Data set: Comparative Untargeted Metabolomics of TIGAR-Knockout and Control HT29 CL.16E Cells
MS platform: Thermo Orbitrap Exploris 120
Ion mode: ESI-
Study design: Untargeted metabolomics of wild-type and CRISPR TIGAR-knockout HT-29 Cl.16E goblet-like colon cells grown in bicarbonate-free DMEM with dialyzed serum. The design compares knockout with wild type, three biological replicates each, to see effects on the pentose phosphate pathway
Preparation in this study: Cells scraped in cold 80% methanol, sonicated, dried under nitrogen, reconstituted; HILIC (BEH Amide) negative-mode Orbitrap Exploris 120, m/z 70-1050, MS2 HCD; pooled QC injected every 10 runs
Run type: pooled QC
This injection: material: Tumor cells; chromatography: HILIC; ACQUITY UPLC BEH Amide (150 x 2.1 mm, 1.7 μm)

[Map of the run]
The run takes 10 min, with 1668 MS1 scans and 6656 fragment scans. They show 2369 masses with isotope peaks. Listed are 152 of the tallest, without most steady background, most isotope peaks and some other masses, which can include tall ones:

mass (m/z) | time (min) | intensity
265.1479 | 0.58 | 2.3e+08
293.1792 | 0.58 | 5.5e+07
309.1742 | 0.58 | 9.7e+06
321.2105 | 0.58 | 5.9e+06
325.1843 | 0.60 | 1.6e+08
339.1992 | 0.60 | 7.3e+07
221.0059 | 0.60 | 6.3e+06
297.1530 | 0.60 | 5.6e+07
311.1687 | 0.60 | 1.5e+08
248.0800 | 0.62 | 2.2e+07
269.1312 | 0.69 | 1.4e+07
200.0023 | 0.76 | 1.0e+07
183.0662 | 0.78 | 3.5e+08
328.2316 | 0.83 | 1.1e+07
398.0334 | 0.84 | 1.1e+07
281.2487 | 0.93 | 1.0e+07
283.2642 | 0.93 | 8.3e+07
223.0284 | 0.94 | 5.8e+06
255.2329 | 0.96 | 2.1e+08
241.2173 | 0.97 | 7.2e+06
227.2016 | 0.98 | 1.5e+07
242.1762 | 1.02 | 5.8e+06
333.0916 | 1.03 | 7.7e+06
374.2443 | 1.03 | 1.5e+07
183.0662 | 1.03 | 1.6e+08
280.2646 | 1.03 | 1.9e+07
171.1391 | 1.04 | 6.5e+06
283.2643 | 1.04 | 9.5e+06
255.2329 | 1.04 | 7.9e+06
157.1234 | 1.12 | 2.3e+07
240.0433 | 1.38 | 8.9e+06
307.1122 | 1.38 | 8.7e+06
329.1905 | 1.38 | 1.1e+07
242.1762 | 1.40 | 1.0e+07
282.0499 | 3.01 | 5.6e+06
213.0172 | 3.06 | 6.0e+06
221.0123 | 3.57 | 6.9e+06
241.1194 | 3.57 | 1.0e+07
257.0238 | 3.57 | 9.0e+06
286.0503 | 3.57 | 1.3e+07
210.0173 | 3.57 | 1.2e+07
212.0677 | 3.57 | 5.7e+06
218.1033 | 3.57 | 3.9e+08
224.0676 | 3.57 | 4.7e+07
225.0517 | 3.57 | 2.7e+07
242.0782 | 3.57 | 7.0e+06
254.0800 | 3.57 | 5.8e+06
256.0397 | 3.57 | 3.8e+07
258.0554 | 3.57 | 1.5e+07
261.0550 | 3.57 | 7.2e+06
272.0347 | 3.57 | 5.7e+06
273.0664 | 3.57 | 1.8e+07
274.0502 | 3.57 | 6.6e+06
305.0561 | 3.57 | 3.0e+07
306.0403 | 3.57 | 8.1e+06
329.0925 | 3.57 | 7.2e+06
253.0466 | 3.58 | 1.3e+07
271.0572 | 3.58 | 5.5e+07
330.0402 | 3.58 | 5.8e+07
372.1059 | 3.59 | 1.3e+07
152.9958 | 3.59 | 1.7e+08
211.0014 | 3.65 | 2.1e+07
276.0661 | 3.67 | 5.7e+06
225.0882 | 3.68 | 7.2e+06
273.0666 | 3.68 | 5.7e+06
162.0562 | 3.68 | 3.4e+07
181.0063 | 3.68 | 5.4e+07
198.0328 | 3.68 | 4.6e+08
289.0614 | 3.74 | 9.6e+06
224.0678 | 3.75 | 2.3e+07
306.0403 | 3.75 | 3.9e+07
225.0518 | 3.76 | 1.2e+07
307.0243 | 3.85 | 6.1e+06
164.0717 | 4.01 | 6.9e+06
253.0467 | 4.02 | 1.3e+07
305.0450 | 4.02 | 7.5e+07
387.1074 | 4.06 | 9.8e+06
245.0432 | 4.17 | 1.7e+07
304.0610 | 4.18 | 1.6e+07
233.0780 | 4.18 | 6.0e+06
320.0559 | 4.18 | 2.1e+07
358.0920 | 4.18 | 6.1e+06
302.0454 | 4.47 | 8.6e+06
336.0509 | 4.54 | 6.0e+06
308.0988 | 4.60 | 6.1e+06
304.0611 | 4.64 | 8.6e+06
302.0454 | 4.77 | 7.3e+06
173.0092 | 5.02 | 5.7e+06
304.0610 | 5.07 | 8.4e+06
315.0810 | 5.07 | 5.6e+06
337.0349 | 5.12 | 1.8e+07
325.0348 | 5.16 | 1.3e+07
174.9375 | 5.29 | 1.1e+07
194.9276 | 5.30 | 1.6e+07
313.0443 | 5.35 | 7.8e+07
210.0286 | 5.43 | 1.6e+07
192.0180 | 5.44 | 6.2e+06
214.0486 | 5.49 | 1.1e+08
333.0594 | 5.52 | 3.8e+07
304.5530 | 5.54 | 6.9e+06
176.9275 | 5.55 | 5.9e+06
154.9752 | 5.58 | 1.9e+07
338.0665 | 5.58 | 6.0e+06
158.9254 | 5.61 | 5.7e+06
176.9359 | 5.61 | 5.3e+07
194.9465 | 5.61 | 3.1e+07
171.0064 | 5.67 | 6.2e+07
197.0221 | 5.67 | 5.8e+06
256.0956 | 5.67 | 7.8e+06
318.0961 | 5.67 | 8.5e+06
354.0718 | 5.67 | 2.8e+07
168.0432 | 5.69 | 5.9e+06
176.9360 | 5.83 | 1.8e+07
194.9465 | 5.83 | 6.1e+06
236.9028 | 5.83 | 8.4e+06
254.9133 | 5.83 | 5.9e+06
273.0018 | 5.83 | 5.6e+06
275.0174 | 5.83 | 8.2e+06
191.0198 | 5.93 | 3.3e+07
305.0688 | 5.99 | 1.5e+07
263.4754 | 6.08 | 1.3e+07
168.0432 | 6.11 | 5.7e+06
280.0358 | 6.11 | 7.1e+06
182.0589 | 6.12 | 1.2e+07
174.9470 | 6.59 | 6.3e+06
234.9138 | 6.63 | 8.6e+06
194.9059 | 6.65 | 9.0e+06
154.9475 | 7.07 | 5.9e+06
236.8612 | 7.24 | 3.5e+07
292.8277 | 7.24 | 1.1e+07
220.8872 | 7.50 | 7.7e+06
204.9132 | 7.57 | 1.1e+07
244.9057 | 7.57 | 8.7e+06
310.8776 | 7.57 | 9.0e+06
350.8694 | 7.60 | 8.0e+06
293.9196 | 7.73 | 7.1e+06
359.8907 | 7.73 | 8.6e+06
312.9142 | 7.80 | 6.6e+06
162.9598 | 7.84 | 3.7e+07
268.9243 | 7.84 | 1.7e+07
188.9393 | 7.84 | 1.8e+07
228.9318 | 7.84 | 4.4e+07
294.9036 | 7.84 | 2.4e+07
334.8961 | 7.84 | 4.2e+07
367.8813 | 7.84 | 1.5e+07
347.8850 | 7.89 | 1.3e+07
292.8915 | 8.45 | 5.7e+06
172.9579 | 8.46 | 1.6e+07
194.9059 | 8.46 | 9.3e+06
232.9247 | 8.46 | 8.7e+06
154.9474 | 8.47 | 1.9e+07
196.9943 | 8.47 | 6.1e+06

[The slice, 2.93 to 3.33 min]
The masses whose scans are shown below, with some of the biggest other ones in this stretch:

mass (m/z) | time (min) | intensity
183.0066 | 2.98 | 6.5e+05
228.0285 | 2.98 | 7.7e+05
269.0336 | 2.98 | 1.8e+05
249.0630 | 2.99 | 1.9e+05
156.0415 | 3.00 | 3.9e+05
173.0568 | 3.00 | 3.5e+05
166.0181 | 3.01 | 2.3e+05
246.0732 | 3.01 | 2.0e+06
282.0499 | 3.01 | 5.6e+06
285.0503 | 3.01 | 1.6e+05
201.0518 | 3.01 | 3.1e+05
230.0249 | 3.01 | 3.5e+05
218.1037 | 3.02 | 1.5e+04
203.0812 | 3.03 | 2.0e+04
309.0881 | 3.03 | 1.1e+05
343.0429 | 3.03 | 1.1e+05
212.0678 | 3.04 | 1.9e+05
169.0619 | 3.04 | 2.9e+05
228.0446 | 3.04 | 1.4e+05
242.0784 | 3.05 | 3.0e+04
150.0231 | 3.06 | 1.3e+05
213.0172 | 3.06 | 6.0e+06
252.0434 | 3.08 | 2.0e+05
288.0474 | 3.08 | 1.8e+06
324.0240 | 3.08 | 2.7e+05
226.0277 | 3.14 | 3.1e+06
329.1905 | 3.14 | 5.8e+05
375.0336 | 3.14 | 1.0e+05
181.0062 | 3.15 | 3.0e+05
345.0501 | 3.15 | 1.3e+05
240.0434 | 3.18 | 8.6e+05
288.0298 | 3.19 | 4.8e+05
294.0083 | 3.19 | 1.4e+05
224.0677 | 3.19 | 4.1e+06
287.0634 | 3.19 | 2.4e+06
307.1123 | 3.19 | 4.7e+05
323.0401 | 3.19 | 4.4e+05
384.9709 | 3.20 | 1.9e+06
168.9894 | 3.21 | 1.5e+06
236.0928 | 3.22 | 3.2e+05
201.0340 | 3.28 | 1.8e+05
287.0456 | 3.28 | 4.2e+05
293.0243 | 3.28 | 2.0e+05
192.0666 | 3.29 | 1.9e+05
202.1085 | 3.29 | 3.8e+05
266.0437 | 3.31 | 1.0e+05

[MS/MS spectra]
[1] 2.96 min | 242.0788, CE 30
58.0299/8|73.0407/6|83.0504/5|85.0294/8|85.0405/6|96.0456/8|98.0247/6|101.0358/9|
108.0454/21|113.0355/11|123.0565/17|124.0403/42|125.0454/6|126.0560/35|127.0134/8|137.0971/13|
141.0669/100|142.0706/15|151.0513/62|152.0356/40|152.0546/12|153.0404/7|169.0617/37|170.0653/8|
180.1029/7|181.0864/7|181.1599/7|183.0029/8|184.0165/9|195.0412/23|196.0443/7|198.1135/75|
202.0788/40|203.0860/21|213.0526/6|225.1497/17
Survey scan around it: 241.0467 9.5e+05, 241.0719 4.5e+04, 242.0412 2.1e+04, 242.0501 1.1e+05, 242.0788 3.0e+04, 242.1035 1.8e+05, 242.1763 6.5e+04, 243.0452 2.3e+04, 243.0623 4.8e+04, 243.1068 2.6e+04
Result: Best ion formula, uncertain: C9H12N3O5-. The spectrum may be mixed.
Peaks:
- 58.0299 C2H4NO-
- 73.0407 C2H5N2O-
- 83.0504 C5H7O-
- 85.0294 C4H5O2-
- 85.0405 C3H5N2O-
- 96.0456 C5H6NO-
- 98.0247 C4H4NO2-
- 101.0358 C3H5N2O2-
- 108.0454 C6H6NO-
- 113.0355 C4H5N2O2-
- 123.0565 C6H7N2O-
- 124.0403 C6H6NO2-
- 126.0560 C6H8NO2-
- 141.0669 C6H9N2O2-
- 151.0513 C7H7N2O2- (C2H5NO3 lost)
- 152.0356 C7H6NO3- (C2H6N2O2 lost)
- 169.0617 C7H9N2O3- (C2H3NO2 lost)
- 195.0412 C8H7N2O4- (CH5NO lost)
- 213.0526 C8H9N2O5- (CH3N lost)

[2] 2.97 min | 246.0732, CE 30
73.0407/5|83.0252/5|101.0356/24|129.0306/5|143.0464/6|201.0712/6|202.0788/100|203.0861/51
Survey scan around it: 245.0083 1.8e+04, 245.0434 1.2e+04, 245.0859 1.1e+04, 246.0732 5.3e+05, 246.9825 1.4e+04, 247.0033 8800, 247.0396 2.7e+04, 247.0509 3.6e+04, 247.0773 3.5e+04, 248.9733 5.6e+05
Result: By mass alone: 143.0464 C5H7N2O3-, 101.0356 C3H5N2O2-, 83.0252 C3H3N2O-.

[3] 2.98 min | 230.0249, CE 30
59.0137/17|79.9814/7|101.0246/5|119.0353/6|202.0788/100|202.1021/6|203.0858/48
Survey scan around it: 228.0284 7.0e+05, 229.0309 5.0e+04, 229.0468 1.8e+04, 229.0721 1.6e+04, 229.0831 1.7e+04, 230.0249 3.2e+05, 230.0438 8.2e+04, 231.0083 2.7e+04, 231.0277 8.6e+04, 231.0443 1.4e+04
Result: By mass alone: 101.0246 C4H5O3-, 59.0137 C2H3O2-.

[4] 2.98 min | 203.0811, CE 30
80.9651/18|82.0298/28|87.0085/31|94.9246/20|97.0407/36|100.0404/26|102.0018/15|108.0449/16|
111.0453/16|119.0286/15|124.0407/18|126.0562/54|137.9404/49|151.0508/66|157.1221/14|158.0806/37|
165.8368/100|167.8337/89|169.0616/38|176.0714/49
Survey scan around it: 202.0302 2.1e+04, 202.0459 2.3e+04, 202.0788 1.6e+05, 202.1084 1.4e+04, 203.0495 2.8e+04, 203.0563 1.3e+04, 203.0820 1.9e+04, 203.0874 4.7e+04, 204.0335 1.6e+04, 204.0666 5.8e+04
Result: By mass alone: 151.0508 C7H7N2O2-, 126.0562 C6H8NO2-, 124.0407 C6H6NO2-, 111.0453 C6H7O2-, 100.0404 C4H6NO2-, 97.0407 C4H5N2O-, 82.0298 C4H4NO-. The spectrum may be mixed.

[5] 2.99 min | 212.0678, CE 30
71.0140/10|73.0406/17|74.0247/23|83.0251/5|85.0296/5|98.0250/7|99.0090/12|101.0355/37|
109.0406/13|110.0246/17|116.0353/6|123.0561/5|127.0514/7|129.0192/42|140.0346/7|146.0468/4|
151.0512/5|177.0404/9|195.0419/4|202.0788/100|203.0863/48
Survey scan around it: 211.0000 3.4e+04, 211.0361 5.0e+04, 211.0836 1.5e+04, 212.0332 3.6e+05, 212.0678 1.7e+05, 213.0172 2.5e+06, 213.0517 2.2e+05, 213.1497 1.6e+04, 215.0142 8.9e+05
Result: Best ion formula, uncertain: C8H10N3O4-. The spectrum may be mixed.
Peaks:
- 71.0140 C3H3O2-
- 73.0406 C2H5N2O-
- 74.0247 C2H4NO2-
- 83.0251 C3H3N2O-
- 85.0296 C4H5O2-
- 98.0250 C4H4NO2-
- 99.0090 C4H3O3-
- 101.0355 C3H5N2O2-
- 109.0406 C5H5N2O-
- 110.0246 C5H4NO2-
- 116.0353 C4H6NO3- (C4H4N2O lost)
- 123.0561 C6H7N2O- (C2H3NO3 lost)
- 127.0514 C5H7N2O2- (C3H3NO2 lost)
- 129.0192 C5H5O4- (C3H5N3 lost)
- 140.0346 C6H6NO3- (C2H4N2O lost)
- 146.0468 C5H8NO4- (C3H2N2 lost)
- 151.0512 C7H7N2O2- (CH3NO2 lost)
- 195.0419 C8H7N2O4- (NH3 lost)

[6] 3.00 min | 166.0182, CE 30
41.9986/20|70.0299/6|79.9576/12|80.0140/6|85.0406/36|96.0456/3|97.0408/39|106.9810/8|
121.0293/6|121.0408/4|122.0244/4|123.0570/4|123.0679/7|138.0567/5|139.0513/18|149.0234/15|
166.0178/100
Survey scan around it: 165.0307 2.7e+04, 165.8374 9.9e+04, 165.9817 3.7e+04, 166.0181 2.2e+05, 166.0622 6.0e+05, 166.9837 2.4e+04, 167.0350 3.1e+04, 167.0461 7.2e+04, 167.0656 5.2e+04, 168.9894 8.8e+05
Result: Best ion formula, uncertain: C4H8NO4S-. The spectrum may be mixed.

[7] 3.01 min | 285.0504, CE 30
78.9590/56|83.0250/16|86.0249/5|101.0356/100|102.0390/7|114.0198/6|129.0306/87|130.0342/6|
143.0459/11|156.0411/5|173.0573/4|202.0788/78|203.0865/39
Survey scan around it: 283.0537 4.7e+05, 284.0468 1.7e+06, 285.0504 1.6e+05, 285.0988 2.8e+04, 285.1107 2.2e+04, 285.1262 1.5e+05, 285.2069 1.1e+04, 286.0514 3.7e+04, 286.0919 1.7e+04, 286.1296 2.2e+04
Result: By mass alone: 143.0459 C5H7N2O3-, 114.0198 C4H4NO3-, 101.0356 C3H5N2O2-, 86.0249 C3H4NO2-, 83.0250 C3H3N2O-. The spectrum may be mixed.

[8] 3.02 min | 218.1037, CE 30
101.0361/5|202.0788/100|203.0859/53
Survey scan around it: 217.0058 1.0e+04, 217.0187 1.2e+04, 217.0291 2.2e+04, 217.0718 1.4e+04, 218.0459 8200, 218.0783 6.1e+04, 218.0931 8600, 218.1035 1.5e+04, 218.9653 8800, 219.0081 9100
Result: Best ion formula, uncertain: C9H16NO5-. Some main peaks are unassigned, so the spectrum may be mixed. The spectrum may be mixed.

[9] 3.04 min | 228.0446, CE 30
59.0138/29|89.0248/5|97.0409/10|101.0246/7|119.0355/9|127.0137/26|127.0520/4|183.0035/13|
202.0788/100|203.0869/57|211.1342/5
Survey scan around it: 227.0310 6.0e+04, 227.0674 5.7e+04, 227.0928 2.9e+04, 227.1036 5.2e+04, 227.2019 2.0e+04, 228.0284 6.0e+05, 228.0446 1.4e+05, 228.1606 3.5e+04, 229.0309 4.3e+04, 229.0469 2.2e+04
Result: By mass alone: 101.0246 C4H5O3-, 97.0409 C4H5N2O-, 89.0248 C3H5O3-, 59.0138 C2H3O2-. The spectrum may be mixed.

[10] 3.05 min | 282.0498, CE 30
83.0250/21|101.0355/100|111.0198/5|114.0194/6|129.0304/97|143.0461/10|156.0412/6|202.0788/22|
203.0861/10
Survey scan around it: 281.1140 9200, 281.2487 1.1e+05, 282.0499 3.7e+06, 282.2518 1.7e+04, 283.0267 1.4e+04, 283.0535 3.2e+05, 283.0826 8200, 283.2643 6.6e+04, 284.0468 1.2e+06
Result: Formula candidates: C7H13N3O7P- 0.49; C8H13ClN3O6- 0.44. By mass alone: 143.0461 C5H7N2O3-, 114.0194 C4H4NO3-, 101.0355 C3H5N2O2-, 83.0250 C3H3N2O-.

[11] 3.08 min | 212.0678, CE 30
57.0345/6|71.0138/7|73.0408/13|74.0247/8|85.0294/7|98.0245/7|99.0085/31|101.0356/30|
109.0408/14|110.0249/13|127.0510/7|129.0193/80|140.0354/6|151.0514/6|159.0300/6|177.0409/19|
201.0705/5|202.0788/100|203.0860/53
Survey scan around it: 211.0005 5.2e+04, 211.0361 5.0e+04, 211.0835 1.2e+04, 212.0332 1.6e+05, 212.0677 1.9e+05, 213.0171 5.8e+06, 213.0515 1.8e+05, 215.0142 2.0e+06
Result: Best ion formula, uncertain: C8H10N3O4-. The spectrum may be mixed.
Peaks:
- 57.0345 C3H5O-
- 71.0138 C3H3O2-
- 73.0408 C2H5N2O-
- 74.0247 C2H4NO2-
- 85.0294 C4H5O2-
- 98.0245 C4H4NO2-
- 99.0085 C4H3O3-
- 101.0356 C3H5N2O2-
- 109.0408 C5H5N2O-
- 110.0249 C5H4NO2-
- 127.0510 C5H7N2O2- (C3H3NO2 lost)
- 129.0193 C5H5O4- (C3H5N3 lost)
- 140.0354 C6H6NO3- (C2H4N2O lost)
- 151.0514 C7H7N2O2- (CH3NO2 lost)

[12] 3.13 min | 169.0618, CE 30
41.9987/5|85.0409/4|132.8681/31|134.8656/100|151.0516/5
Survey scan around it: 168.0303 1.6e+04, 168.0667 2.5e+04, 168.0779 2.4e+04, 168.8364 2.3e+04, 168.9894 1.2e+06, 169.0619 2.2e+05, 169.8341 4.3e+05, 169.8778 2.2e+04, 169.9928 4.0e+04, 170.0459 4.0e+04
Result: Best ion formula, uncertain: C7H9N2O3-. Some main peaks are unassigned, so the spectrum may be mixed. The spectrum may be mixed.

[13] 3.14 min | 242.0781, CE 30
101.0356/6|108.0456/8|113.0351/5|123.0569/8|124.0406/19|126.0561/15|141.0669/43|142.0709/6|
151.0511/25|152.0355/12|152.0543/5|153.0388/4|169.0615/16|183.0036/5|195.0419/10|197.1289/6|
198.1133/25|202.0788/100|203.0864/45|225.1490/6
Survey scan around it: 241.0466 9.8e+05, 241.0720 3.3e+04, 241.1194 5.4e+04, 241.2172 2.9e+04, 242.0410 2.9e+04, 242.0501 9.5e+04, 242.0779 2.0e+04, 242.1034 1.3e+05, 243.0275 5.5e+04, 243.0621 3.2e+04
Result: Best ion formula, uncertain: C9H12N3O5-. Some main peaks are unassigned, so the spectrum may be mixed. The spectrum may be mixed.

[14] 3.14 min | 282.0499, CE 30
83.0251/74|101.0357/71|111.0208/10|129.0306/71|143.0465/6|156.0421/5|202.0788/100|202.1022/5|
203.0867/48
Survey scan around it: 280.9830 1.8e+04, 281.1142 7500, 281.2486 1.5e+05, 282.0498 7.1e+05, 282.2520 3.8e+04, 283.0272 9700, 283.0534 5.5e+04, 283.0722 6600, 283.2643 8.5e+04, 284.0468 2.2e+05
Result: By mass alone: 143.0465 C5H7N2O3-, 101.0357 C3H5N2O2-, 83.0251 C3H3N2O-.

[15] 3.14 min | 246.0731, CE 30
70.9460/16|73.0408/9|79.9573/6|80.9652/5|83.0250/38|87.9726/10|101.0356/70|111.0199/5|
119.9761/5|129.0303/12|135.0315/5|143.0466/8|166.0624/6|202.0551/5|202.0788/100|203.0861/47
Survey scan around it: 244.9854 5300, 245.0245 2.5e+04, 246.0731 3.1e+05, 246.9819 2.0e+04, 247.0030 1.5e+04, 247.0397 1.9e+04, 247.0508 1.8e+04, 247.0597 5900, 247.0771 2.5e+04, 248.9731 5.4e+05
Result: By mass alone: 143.0466 C5H7N2O3-, 111.0199 C4H3N2O2-, 101.0356 C3H5N2O2-, 83.0250 C3H3N2O-, 73.0408 C2H5N2O-.

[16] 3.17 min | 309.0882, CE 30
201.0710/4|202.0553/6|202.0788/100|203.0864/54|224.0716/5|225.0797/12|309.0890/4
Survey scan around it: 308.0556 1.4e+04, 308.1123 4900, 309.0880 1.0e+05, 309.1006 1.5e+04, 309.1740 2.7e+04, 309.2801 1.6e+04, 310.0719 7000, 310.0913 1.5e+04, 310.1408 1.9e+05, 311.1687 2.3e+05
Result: The ion is best explained as C17H13N2O4-.
Peaks:
- 201.0710 C16H9-
- 224.0716 C14H10NO2- (C3H3NO2 lost)
- 225.0797 C14H11NO2-•
- 309.0890 precursor

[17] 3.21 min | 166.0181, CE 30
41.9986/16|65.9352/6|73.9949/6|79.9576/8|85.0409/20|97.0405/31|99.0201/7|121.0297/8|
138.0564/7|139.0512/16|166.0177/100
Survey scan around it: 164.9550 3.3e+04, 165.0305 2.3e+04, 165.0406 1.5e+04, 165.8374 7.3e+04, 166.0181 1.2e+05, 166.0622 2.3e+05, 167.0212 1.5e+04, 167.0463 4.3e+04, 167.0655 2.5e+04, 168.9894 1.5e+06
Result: Best ion formula, uncertain: C4H8NO4S-. The spectrum may be mixed.

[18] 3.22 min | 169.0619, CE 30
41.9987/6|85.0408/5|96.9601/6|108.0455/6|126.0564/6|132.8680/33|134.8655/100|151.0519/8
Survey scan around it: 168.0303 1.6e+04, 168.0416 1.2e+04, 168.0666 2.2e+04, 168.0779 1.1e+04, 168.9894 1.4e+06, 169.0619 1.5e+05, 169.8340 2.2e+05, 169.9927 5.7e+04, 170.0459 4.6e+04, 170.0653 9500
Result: Best ion formula, uncertain: C7H9N2O3-. Some main peaks are unassigned, so the spectrum may be mixed. The spectrum may be mixed.

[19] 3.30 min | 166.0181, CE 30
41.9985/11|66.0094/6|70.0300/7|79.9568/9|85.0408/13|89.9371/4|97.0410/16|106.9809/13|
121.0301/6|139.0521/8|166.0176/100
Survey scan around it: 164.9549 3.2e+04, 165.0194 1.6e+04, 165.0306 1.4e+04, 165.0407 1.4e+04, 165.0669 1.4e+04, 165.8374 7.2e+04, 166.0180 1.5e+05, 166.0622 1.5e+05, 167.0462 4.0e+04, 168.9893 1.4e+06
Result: Best ion formula, uncertain: C4H8NO4S-. The spectrum may be mixed.

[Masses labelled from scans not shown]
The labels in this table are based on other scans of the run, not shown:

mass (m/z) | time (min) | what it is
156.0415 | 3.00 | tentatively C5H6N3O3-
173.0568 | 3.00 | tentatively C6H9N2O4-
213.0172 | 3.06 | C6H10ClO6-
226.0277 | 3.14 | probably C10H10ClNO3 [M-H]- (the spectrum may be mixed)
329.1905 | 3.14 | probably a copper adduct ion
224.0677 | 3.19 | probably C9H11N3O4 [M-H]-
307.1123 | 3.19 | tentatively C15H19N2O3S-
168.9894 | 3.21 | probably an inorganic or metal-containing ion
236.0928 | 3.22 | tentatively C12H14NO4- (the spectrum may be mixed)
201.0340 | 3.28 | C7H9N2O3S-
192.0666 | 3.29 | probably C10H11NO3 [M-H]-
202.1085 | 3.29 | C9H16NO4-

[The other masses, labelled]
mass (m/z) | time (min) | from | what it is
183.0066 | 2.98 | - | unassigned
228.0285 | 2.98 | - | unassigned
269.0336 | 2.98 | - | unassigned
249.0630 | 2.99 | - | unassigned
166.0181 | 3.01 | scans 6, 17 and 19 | tentatively C4H8NO4S- (the spectrum may be mixed)
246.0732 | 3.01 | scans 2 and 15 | unassigned
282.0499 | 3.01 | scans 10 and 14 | unassigned
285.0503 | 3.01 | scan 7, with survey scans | probably an isotope peak of 282.0499
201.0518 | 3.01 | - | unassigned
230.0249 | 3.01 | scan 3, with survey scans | probably an isotope peak of 228.0285
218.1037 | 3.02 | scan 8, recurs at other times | tentatively C9H16NO5- (the spectrum may be mixed) (perhaps background, or a peak's tail)
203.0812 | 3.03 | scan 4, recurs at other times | unassigned (perhaps background, or a peak's tail)
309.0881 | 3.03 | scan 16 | C17H13N2O4-
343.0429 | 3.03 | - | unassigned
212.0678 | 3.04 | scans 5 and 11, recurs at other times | tentatively C8H10N3O4- (the spectrum may be mixed) (perhaps background, or a peak's tail)
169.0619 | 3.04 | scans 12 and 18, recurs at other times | tentatively C7H9N2O3- (the spectrum may be mixed) (perhaps background, or a peak's tail)
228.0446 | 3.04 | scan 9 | unassigned
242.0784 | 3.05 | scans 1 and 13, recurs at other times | tentatively C9H12N3O5- (the spectrum may be mixed) (perhaps background, or a peak's tail)
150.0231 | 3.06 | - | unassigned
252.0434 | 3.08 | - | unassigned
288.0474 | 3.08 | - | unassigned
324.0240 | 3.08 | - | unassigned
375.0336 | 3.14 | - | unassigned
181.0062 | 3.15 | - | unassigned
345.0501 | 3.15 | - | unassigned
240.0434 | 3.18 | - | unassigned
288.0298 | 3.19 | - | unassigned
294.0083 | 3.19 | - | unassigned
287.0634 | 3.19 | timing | probably [M+NO3]- of the molecule that gives 224.0677 (C9H11N3O4)
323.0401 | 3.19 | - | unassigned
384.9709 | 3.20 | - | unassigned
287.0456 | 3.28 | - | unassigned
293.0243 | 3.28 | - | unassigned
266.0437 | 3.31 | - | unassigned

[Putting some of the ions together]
- At 3.19 min, 2 masses probably come from one molecule, C9H11N3O4: 224.0677 [M-H]- and 287.0634 [M+NO3]-.